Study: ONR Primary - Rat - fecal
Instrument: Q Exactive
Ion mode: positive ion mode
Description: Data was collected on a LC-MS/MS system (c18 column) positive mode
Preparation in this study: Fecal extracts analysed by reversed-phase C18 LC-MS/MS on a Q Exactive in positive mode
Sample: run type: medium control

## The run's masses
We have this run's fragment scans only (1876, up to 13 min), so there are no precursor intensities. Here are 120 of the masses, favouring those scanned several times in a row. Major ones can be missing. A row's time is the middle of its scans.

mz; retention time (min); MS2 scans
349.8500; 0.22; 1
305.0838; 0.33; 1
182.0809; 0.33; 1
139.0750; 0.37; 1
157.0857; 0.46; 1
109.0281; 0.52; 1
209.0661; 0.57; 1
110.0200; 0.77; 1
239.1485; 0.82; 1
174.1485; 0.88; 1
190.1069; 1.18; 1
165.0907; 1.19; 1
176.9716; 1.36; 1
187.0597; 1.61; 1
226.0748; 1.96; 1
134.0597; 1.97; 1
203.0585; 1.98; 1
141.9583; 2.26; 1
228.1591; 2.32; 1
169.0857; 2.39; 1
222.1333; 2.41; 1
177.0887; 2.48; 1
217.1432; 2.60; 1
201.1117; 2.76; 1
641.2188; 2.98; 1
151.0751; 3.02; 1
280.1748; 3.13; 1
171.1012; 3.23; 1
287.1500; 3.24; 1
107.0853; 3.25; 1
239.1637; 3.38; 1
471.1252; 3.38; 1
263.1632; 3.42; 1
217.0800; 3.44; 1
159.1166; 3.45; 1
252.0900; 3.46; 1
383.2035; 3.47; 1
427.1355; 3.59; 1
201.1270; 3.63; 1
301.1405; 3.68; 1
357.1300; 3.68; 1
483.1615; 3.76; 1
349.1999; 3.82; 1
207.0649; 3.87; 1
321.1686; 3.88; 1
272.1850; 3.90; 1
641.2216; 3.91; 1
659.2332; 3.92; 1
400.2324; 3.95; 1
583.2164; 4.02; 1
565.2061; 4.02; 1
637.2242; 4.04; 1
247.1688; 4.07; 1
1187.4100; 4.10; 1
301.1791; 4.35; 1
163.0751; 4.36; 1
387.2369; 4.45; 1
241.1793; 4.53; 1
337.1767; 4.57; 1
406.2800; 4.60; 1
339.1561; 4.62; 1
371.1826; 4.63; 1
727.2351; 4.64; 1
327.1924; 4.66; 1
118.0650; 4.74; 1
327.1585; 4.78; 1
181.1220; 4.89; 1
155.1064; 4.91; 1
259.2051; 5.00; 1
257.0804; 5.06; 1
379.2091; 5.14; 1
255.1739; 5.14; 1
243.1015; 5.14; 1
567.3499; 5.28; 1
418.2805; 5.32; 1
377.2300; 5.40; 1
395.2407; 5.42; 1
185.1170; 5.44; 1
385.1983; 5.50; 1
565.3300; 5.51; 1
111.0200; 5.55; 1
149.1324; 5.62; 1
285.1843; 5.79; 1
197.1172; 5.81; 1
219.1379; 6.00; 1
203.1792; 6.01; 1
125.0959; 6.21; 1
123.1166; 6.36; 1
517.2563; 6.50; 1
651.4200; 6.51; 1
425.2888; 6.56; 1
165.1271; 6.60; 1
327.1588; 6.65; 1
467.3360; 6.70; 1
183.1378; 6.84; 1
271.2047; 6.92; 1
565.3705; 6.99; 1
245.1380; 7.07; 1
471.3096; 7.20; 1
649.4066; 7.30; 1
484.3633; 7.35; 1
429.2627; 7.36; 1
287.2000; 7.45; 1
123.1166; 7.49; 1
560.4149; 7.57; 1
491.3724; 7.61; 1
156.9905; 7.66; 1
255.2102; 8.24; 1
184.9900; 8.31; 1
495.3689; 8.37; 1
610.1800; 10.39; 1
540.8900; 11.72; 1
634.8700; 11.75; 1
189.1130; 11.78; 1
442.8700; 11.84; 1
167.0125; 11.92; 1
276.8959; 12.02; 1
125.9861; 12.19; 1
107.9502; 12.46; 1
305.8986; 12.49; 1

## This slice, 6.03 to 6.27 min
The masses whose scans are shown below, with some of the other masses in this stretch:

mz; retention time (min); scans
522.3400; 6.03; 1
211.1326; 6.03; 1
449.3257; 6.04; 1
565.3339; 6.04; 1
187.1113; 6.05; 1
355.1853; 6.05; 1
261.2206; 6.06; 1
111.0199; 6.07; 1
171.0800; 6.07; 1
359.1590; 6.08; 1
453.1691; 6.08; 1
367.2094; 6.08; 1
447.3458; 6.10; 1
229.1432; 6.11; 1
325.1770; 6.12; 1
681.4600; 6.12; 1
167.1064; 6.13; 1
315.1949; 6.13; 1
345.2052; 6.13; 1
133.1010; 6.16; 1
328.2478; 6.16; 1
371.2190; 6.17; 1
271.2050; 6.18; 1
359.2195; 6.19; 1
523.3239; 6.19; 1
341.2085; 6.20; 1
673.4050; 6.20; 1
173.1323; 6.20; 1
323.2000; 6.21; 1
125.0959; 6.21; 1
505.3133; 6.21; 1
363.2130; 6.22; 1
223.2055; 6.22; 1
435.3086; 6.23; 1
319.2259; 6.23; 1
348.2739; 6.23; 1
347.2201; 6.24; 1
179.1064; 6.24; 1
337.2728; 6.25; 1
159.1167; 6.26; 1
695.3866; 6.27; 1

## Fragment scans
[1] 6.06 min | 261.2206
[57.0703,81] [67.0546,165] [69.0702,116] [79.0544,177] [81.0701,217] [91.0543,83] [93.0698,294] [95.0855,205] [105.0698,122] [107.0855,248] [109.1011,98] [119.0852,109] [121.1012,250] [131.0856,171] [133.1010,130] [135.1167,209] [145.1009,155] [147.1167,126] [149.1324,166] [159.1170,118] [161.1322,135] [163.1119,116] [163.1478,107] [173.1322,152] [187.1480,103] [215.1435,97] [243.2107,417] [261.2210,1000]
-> Ion formula C18H29O+; adduct and structure open. Confidence 1.00.
Annotated peaks:
57.0703 C4H9+
67.0546 C5H7+ loss of C13H22O
69.0702 C5H9+ loss of C13H20O
79.0544 C6H7+ loss of C12H22O
81.0701 C6H9+ loss of C12H20O
91.0543 C7H7+ loss of C11H22O
93.0698 C7H9+ loss of C11H20O
95.0855 C7H11+ loss of C11H18O
105.0698 C8H9+ loss of C10H20O
107.0855 C8H11+ loss of C10H18O
109.1011 C8H13+ loss of C10H16O
119.0852 C9H11+ loss of C9H18O
121.1012 C9H13+ loss of C9H16O
131.0856 C10H11+ loss of C8H18O
133.1010 C10H13+ loss of C8H16O
135.1167 C10H15+ loss of C8H14O
145.1009 C11H13+ loss of C7H16O
147.1167 C11H15+ loss of C7H14O
149.1324 C11H17+ loss of C7H12O
159.1170 C12H15+ loss of C6H14O
161.1322 C12H17+ loss of C6H12O
163.1119 C11H15O+ loss of C7H14
163.1478 C12H19+ loss of C6H10O
173.1322 C13H17+ loss of C5H12O
187.1480 C14H19+ loss of C4H10O
243.2107 C18H27+ loss of H2O
261.2210 C18H29O+ (precursor)

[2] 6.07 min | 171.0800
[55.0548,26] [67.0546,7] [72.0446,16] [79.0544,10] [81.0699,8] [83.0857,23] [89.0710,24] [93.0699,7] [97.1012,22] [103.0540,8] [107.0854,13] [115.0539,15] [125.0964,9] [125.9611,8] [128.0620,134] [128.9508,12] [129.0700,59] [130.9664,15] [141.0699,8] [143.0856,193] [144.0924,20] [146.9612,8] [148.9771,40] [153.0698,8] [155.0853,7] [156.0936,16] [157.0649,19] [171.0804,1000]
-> Ion formula C12H11O+; adduct and structure open. Confidence 1.00.
Annotated peaks:
55.0548 C4H7+ loss of C8H4O
79.0544 C6H7+ loss of C6H4O
103.0540 C8H7+ loss of C4H4O
115.0539 C9H7+ loss of C3H4O
128.0620 C10H8+•
129.0700 C10H9+ loss of C2H2O
141.0699 C11H9+ loss of CH2O
143.0856 C11H11+ loss of CO
153.0698 C12H9+ loss of H2O
157.0649 C11H9O+ loss of CH2
171.0804 C12H11O+ (precursor)

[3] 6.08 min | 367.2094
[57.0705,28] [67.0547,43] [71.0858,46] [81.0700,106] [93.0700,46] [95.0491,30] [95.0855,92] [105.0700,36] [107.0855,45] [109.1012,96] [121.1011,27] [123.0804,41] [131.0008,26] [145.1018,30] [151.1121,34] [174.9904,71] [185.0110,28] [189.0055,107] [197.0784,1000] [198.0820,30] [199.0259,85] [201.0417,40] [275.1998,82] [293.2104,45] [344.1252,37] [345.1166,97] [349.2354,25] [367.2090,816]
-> By mass alone: 109.1012 C8H13+, 95.0855 C7H11+, 81.0700 C6H9+.

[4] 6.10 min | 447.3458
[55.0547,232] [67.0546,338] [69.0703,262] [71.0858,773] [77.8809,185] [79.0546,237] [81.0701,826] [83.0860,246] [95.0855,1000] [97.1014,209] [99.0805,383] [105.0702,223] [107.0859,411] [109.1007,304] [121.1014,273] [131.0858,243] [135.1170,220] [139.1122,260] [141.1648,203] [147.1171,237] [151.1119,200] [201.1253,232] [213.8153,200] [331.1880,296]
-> Ion formula C28H47O4+; adduct and structure open. Confidence 0.95.
Annotated peaks:
55.0547 C4H7+
67.0546 C5H7+
69.0703 C5H9+
71.0858 C5H11+
79.0546 C6H7+
81.0701 C6H9+
83.0860 C6H11+
95.0855 C7H11+
97.1014 C7H13+
99.0805 C6H11O+
105.0702 C8H9+
107.0859 C8H11+
109.1007 C8H13+
121.1014 C9H13+
131.0858 C10H11+
135.1170 C10H15+
139.1122 C9H15O+
147.1171 C11H15+
151.1119 C10H15O+

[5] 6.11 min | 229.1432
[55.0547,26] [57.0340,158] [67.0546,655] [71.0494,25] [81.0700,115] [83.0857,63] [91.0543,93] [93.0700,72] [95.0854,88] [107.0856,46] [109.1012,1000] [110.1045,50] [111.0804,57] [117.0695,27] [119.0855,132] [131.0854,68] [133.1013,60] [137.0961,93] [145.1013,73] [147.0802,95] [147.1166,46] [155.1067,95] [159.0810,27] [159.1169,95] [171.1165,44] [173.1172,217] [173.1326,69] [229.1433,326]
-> C12H21O4+; most likely C12H20O4 as [M+H]+. No structure assigned. Confidence 0.93.
Annotated peaks:
57.0340 C3H5O+ loss of C9H16O3
67.0546 C5H7+ loss of C7H14O4
81.0700 C6H9+ loss of C6H12O4
83.0857 C6H11+ loss of C6H10O4
91.0543 C7H7+
93.0700 C7H9+ loss of C5H12O4
95.0854 C7H11+ loss of C5H10O4
107.0856 C8H11+ loss of C4H10O4
109.1012 C8H13+ loss of C4H8O4
111.0804 C7H11O+ loss of C5H10O3
119.0855 C9H11+
131.0854 C10H11+
133.1013 C10H13+
137.0961 C9H13O+ loss of C3H8O3
145.1013 C11H13+
147.0802 C10H11O+
147.1166 C11H15+
155.1067 C9H15O2+ loss of C3H6O2
173.1172 C9H17O3+ loss of C3H4O
229.1433 C12H21O4+ (precursor)

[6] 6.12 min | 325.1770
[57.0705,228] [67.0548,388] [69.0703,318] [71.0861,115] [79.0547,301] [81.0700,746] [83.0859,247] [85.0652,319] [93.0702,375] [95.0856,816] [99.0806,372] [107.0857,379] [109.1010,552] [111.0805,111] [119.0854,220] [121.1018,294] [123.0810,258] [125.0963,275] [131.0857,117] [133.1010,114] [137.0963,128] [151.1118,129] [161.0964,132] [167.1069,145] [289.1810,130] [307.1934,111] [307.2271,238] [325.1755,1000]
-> Ion formula probably C19H26NaO3+. Confidence 0.68.
Annotated peaks:
57.0705 C4H9+
67.0548 C5H7+
69.0703 C5H9+
71.0861 C5H11+
79.0547 C6H7+
81.0700 C6H9+
83.0859 C6H11+
85.0652 C5H9O+
93.0702 C7H9+
95.0856 C7H11+
99.0806 C6H11O+
107.0857 C8H11+
109.1010 C8H13+
111.0805 C7H11O+
119.0854 C9H11+
121.1018 C9H13+
123.0810 C8H11O+
125.0963 C8H13O+
131.0857 C10H11+ loss of C9H15NaO3
133.1010 C10H13+ loss of C9H13NaO3
137.0963 C9H13O+ loss of C10H13NaO2
151.1118 C10H15O+ loss of C9H11NaO2
161.0964 C11H13O+ loss of C8H13NaO2
167.1069 C10H15O2+ loss of C9H11NaO
325.1755 C19H26NaO3+ (precursor)
Possible structures for C19H26O3 [M+Na]+ (probability):
formestane, CC12CCC3C(CCC4=C(O)C(=O)CCC43C)C1CCC2=O (0.12)
something else (0.88)

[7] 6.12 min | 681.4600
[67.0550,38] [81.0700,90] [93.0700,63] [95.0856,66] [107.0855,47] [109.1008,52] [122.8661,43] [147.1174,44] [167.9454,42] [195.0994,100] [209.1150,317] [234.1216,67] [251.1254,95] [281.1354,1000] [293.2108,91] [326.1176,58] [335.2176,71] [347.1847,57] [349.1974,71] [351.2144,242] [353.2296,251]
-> By mass alone: 109.1008 C8H13+, 95.0856 C7H11+, 93.0700 C7H9+, 81.0700 C6H9+.

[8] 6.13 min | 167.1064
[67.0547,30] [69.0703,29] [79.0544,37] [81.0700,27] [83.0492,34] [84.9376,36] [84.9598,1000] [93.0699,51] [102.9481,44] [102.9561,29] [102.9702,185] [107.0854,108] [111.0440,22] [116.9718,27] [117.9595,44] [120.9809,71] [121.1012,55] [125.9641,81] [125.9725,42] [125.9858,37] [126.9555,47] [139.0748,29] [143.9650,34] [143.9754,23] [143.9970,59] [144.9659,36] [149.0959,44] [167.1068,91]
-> Ion formula C10H15O2+; adduct and structure open. This ion alone may not settle the call. Much of the strong signal is not assigned to this ion.

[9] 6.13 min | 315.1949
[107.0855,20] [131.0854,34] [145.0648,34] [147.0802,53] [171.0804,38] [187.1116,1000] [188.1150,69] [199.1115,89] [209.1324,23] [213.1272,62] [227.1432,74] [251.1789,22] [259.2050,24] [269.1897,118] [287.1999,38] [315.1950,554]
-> Putatively 1,4a-dimethyl-9-oxo-7-propan-2-yl-3,4,10,10a-tetrahydro-2H-phenanthrene-1-carboxylic acid (C20H26O3, [M+H]+): CC(C)c1ccc2c(c1)C(=O)CC1C(C)(C(=O)O)CCCC21C.
Annotated peaks:
131.0854 C10H11+ loss of C10H16O3
145.0648 C10H9O+ loss of C10H18O2
147.0802 C10H11O+ loss of C10H16O2
171.0804 C12H11O+ loss of C8H16O2
187.1116 C13H15O+ loss of C7H12O2
199.1115 C14H15O+ loss of C6H12O2
209.1324 C16H17+ loss of C4H10O3
213.1272 C15H17O+ loss of C5H10O2
227.1432 C16H19O+ loss of C4H8O2
251.1789 C19H23+ loss of CH2O2 + H2O
269.1897 C19H25O+ loss of CH2O2
315.1950 C20H27O3+ (precursor)

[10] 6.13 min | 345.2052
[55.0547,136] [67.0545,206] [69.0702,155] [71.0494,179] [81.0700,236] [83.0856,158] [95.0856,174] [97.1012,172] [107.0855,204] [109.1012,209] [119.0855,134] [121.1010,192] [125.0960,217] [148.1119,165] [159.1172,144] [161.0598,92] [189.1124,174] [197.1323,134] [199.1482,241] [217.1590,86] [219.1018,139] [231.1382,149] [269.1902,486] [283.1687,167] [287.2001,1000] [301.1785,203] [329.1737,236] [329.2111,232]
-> Ion formula C21H29O4+; adduct and structure open. Confidence 0.96.
Annotated peaks:
55.0547 C4H7+
67.0545 C5H7+
69.0702 C5H9+
71.0494 C4H7O+
81.0700 C6H9+
83.0856 C6H11+
95.0856 C7H11+
97.1012 C7H13+
107.0855 C8H11+
109.1012 C8H13+
119.0855 C9H11+
121.1010 C9H13+
125.0960 C8H13O+
159.1172 C12H15+ loss of C9H14O4
161.0598 C10H9O2+ loss of C11H20O2
189.1124 C9H17O4+ loss of C12H12
197.1323 C15H17+ loss of C6H12O4
199.1482 C15H19+ loss of C6H10O4
217.1590 C15H21O+ loss of C6H8O3
219.1018 C13H15O3+ loss of C8H14O
231.1382 C15H19O2+ loss of C6H10O2
269.1902 C19H25O+ loss of C2H4O3
283.1687 C19H23O2+ loss of C2H6O2
287.2001 C19H27O2+ loss of C2H2O2
329.1737 C20H25O4+ loss of CH4

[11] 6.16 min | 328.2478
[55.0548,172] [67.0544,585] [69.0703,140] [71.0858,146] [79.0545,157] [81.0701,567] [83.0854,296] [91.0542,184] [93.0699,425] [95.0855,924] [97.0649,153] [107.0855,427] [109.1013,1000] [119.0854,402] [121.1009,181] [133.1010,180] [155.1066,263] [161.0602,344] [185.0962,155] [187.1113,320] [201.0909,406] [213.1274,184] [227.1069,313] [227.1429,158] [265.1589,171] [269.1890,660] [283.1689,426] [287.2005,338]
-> C18H34NO4+; most likely C18H30O4 as [M+NH4]+. No structure assigned. Confidence 0.98.
Annotated peaks:
55.0548 C4H7+
67.0544 C5H7+
69.0703 C5H9+
71.0858 C5H11+
79.0545 C6H7+
81.0701 C6H9+
83.0854 C6H11+
91.0542 C7H7+
93.0699 C7H9+
95.0855 C7H11+
97.0649 C6H9O+
107.0855 C8H11+
109.1013 C8H13+
119.0854 C9H11+
121.1009 C9H13+
133.1010 C10H13+
155.1066 C9H15O2+ loss of C9H19NO2
161.0602 C10H9O2+

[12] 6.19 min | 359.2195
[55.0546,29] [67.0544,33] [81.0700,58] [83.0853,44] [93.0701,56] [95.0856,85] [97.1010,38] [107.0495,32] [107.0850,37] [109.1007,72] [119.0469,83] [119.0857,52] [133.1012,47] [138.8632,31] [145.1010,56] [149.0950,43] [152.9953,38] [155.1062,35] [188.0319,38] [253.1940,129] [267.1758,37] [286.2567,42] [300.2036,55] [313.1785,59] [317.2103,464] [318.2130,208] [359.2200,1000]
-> Ion formula probably C20H32NaO4+. This ion alone may not settle the call. Confidence 0.53.
Annotated peaks:
55.0546 C4H7+
67.0544 C5H7+
81.0700 C6H9+
83.0853 C6H11+
93.0701 C7H9+
95.0856 C7H11+
97.1010 C7H13+
107.0495 C7H7O+
107.0850 C8H11+
109.1007 C8H13+
119.0469 C6H8NaO+
119.0857 C9H11+
133.1012 C10H13+
145.1010 C11H13+
155.1062 C9H15O2+
317.2103 C20H29O3+
359.2200 C20H32NaO4+ (precursor)

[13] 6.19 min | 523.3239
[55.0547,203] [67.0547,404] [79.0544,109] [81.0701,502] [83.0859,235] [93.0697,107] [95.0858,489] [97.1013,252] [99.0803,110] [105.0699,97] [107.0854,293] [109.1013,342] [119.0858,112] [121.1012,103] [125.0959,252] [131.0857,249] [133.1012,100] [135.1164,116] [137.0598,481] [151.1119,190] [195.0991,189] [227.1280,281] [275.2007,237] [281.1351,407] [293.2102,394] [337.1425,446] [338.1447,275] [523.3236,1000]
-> By mass alone: 151.1119 C10H15O+, 137.0598 C8H9O2+, 135.1164 C10H15+, 133.1012 C10H13+, 131.0857 C10H11+, 125.0959 C8H13O+, 121.1012 C9H13+, 119.0858 C9H11+, 109.1013 C8H13+, 107.0854 C8H11+, 105.0699 C8H9+, 99.0803 C6H11O+, 97.1013 C7H13+, 95.0858 C7H11+, 93.0697 C7H9+, 83.0859 C6H11+, 81.0701 C6H9+, 79.0544 C6H7+, 67.0547 C5H7+.

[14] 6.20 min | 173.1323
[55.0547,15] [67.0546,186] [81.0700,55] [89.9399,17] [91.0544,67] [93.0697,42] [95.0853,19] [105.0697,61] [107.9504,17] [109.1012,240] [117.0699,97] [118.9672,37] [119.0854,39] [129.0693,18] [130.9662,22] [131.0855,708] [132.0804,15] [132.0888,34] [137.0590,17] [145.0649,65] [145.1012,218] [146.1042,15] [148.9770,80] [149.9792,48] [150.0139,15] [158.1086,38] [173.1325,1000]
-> Ion formula C13H17+; adduct and structure open. Confidence 1.00.
Annotated peaks:
67.0546 C5H7+ loss of C8H10
81.0700 C6H9+ loss of C7H8
91.0544 C7H7+ loss of C6H10
93.0697 C7H9+ loss of C6H8
105.0697 C8H9+ loss of C5H8
109.1012 C8H13+ loss of C5H4
117.0699 C9H9+ loss of C4H8
119.0854 C9H11+ loss of C4H6
131.0855 C10H11+ loss of C3H6
145.1012 C11H13+ loss of C2H4
173.1325 C13H17+ (precursor)
Possible structures (probability):
1,1,6-Trimethyl-1,2-dihydronaphthalene, Cc1ccc2c(c1)C=CCC2(C)C as [M+H]+ (0.19)
4,6,7-trimethyl-1,2,3,4-tetrahydronaphthalen-1-ol, Cc1cc2c(cc1C)C(O)CCC2C as [M+H-H2O]+ (0.09)
2,2,4,7-tetramethyl-1,3-dihydroinden-1-ol, Cc1ccc(C)c2c1CC(C)(C)C2O as [M+H-H2O]+ (0.05)
something else (0.67)

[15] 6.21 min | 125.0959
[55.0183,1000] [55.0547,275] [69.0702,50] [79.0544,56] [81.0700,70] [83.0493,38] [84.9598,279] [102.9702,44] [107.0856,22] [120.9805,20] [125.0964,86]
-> Ion formula C8H13O+; adduct and structure open. Confidence 0.99.
Annotated peaks:
55.0183 C3H3O+ loss of C5H10
55.0547 C4H7+ loss of C4H6O
69.0702 C5H9+ loss of C3H4O
79.0544 C6H7+ loss of C2H6O
81.0700 C6H9+ loss of C2H4O
125.0964 C8H13O+ (precursor)

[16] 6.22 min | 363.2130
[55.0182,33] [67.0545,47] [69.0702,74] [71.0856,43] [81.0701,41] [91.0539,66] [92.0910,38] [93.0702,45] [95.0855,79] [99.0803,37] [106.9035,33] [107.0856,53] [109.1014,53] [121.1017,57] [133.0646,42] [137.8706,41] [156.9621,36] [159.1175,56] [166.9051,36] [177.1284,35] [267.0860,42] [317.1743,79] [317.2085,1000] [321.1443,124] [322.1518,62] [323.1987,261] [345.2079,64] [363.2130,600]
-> Mass differences fit CH2O2 to 317.2085. By mass alone: 109.1014 C8H13+, 107.0856 C8H11+, 95.0855 C7H11+, 91.0539 C7H7+, 69.0702 C5H9+. Tentative formulas, best first: C17H35N2O2S2+ 0.29.

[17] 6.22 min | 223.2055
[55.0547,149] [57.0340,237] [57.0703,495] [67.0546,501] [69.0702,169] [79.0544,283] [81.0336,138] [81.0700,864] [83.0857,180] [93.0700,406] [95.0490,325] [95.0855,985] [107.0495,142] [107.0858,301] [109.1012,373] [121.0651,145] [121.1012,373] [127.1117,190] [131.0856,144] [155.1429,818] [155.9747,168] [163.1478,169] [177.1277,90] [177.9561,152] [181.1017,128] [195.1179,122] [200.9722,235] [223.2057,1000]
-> Ion formula C15H27O+; adduct and structure open. Confidence 1.00.
Annotated peaks:
55.0547 C4H7+ loss of C11H20O
57.0340 C3H5O+ loss of C12H22
57.0703 C4H9+ loss of C11H18O
67.0546 C5H7+ loss of C10H20O
69.0702 C5H9+ loss of C10H18O
79.0544 C6H7+ loss of C9H20O
81.0336 C5H5O+ loss of C10H22
81.0700 C6H9+ loss of C9H18O
83.0857 C6H11+ loss of C9H16O
93.0700 C7H9+ loss of C8H18O
95.0490 C6H7O+ loss of C9H20
95.0855 C7H11+ loss of C8H16O
107.0858 C8H11+ loss of C7H16O
109.1012 C8H13+ loss of C7H14O
121.1012 C9H13+ loss of C6H14O
127.1117 C8H15O+ loss of C7H12
155.1429 C10H19O+ loss of C5H8
163.1478 C12H19+ loss of C3H8O
223.2057 C15H27O+ (precursor)

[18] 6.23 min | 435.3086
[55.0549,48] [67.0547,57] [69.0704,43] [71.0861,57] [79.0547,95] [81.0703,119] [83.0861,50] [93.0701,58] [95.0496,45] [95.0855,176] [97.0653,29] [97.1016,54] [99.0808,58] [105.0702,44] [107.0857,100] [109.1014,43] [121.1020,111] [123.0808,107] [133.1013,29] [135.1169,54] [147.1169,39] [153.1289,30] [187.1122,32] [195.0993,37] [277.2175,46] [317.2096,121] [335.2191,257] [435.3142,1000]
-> By mass alone: 147.1169 C11H15+, 135.1169 C10H15+, 133.1013 C10H13+, 123.0808 C8H11O+, 109.1014 C8H13+, 107.0857 C8H11+, 105.0702 C8H9+, 99.0808 C6H11O+, 97.1016 C7H13+, 95.0855 C7H11+, 95.0496 C6H7O+, 93.0701 C7H9+, 81.0703 C6H9+.

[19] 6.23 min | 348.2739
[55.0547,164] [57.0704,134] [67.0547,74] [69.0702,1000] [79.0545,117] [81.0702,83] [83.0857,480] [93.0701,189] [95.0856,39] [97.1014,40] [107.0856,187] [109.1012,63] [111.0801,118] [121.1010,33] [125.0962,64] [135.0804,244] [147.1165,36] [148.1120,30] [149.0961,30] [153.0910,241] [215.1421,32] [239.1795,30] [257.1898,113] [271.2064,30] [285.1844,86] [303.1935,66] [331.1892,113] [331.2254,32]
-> Ion formula probably C18H38NO5+. Confidence 0.83.
Annotated peaks:
55.0547 C4H7+
57.0704 C4H9+
67.0547 C5H7+
69.0702 C5H9+
79.0545 C6H7+
81.0702 C6H9+
83.0857 C6H11+
93.0701 C7H9+
97.1014 C7H13+
107.0856 C8H11+
109.1012 C8H13+
111.0801 C7H11O+
125.0962 C8H13O+
135.0804 C9H11O+
153.0910 C9H13O2+

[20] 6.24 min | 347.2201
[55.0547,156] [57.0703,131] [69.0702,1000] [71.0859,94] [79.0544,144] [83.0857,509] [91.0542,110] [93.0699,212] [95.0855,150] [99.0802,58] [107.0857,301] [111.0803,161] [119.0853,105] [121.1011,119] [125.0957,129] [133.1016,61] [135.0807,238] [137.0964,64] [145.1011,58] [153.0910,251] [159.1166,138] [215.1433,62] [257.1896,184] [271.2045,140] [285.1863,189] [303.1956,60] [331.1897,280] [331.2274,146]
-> Ion formula probably C21H31O4+. A better scan would help confirm this. Confidence 0.79.
Annotated peaks:
55.0547 C4H7+
57.0703 C4H9+
69.0702 C5H9+
71.0859 C5H11+
79.0544 C6H7+
83.0857 C6H11+
91.0542 C7H7+
93.0699 C7H9+
95.0855 C7H11+
99.0802 C6H11O+
107.0857 C8H11+
111.0803 C7H11O+
119.0853 C9H11+
121.1011 C9H13+
125.0957 C8H13O+
133.1016 C10H13+
135.0807 C9H11O+
137.0964 C9H13O+
145.1011 C11H13+
153.0910 C9H13O2+ loss of C12H18O2
159.1166 C12H15+ loss of C9H16O4
215.1433 C15H19O+ loss of C6H12O3
257.1896 C18H25O+ loss of C3H6O3
303.1956 C19H27O3+ loss of C2H4O
331.1897 C20H27O4+ loss of CH4

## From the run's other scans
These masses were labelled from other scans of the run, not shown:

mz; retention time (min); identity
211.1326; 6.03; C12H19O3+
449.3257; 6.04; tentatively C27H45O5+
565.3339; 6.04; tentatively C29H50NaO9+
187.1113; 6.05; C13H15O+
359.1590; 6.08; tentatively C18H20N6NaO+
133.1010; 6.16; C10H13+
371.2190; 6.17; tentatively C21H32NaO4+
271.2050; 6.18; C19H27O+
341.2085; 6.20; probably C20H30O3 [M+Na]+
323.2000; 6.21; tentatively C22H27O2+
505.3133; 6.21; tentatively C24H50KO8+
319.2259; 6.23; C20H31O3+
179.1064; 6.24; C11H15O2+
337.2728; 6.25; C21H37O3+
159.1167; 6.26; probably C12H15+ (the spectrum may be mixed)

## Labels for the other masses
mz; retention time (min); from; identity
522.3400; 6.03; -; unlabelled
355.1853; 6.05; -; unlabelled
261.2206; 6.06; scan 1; C18H29O+
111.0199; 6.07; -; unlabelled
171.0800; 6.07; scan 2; C12H11O+
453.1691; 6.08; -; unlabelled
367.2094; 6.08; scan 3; unlabelled
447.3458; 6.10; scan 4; C28H47O4+
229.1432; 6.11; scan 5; probably C12H20O4 [M+H]+
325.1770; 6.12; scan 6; tentatively C19H26NaO3+
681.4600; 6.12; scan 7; unlabelled
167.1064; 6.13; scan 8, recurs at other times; probably C10H15O2+ (the spectrum may be mixed) (perhaps background, or a peak's tail)
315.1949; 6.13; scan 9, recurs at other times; putatively 1,4a-dimethyl-9-oxo-7-propan-2-yl-3,4,10,10a-tetrahydro-2H-phenanthrene-1-carboxylic acid, C20H26O3 [M+H]+ (perhaps background, or a peak's tail)
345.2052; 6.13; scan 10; C21H29O4+
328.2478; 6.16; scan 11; probably C18H30O4 [M+NH4]+
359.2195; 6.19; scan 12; tentatively C20H32NaO4+
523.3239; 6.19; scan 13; unlabelled
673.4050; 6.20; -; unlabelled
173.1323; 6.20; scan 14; C13H17+
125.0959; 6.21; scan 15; C8H13O+
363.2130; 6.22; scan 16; unlabelled
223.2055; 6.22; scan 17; C15H27O+
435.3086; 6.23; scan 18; unlabelled
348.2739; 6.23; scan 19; tentatively C18H38NO5+
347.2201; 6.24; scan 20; tentatively C21H31O4+
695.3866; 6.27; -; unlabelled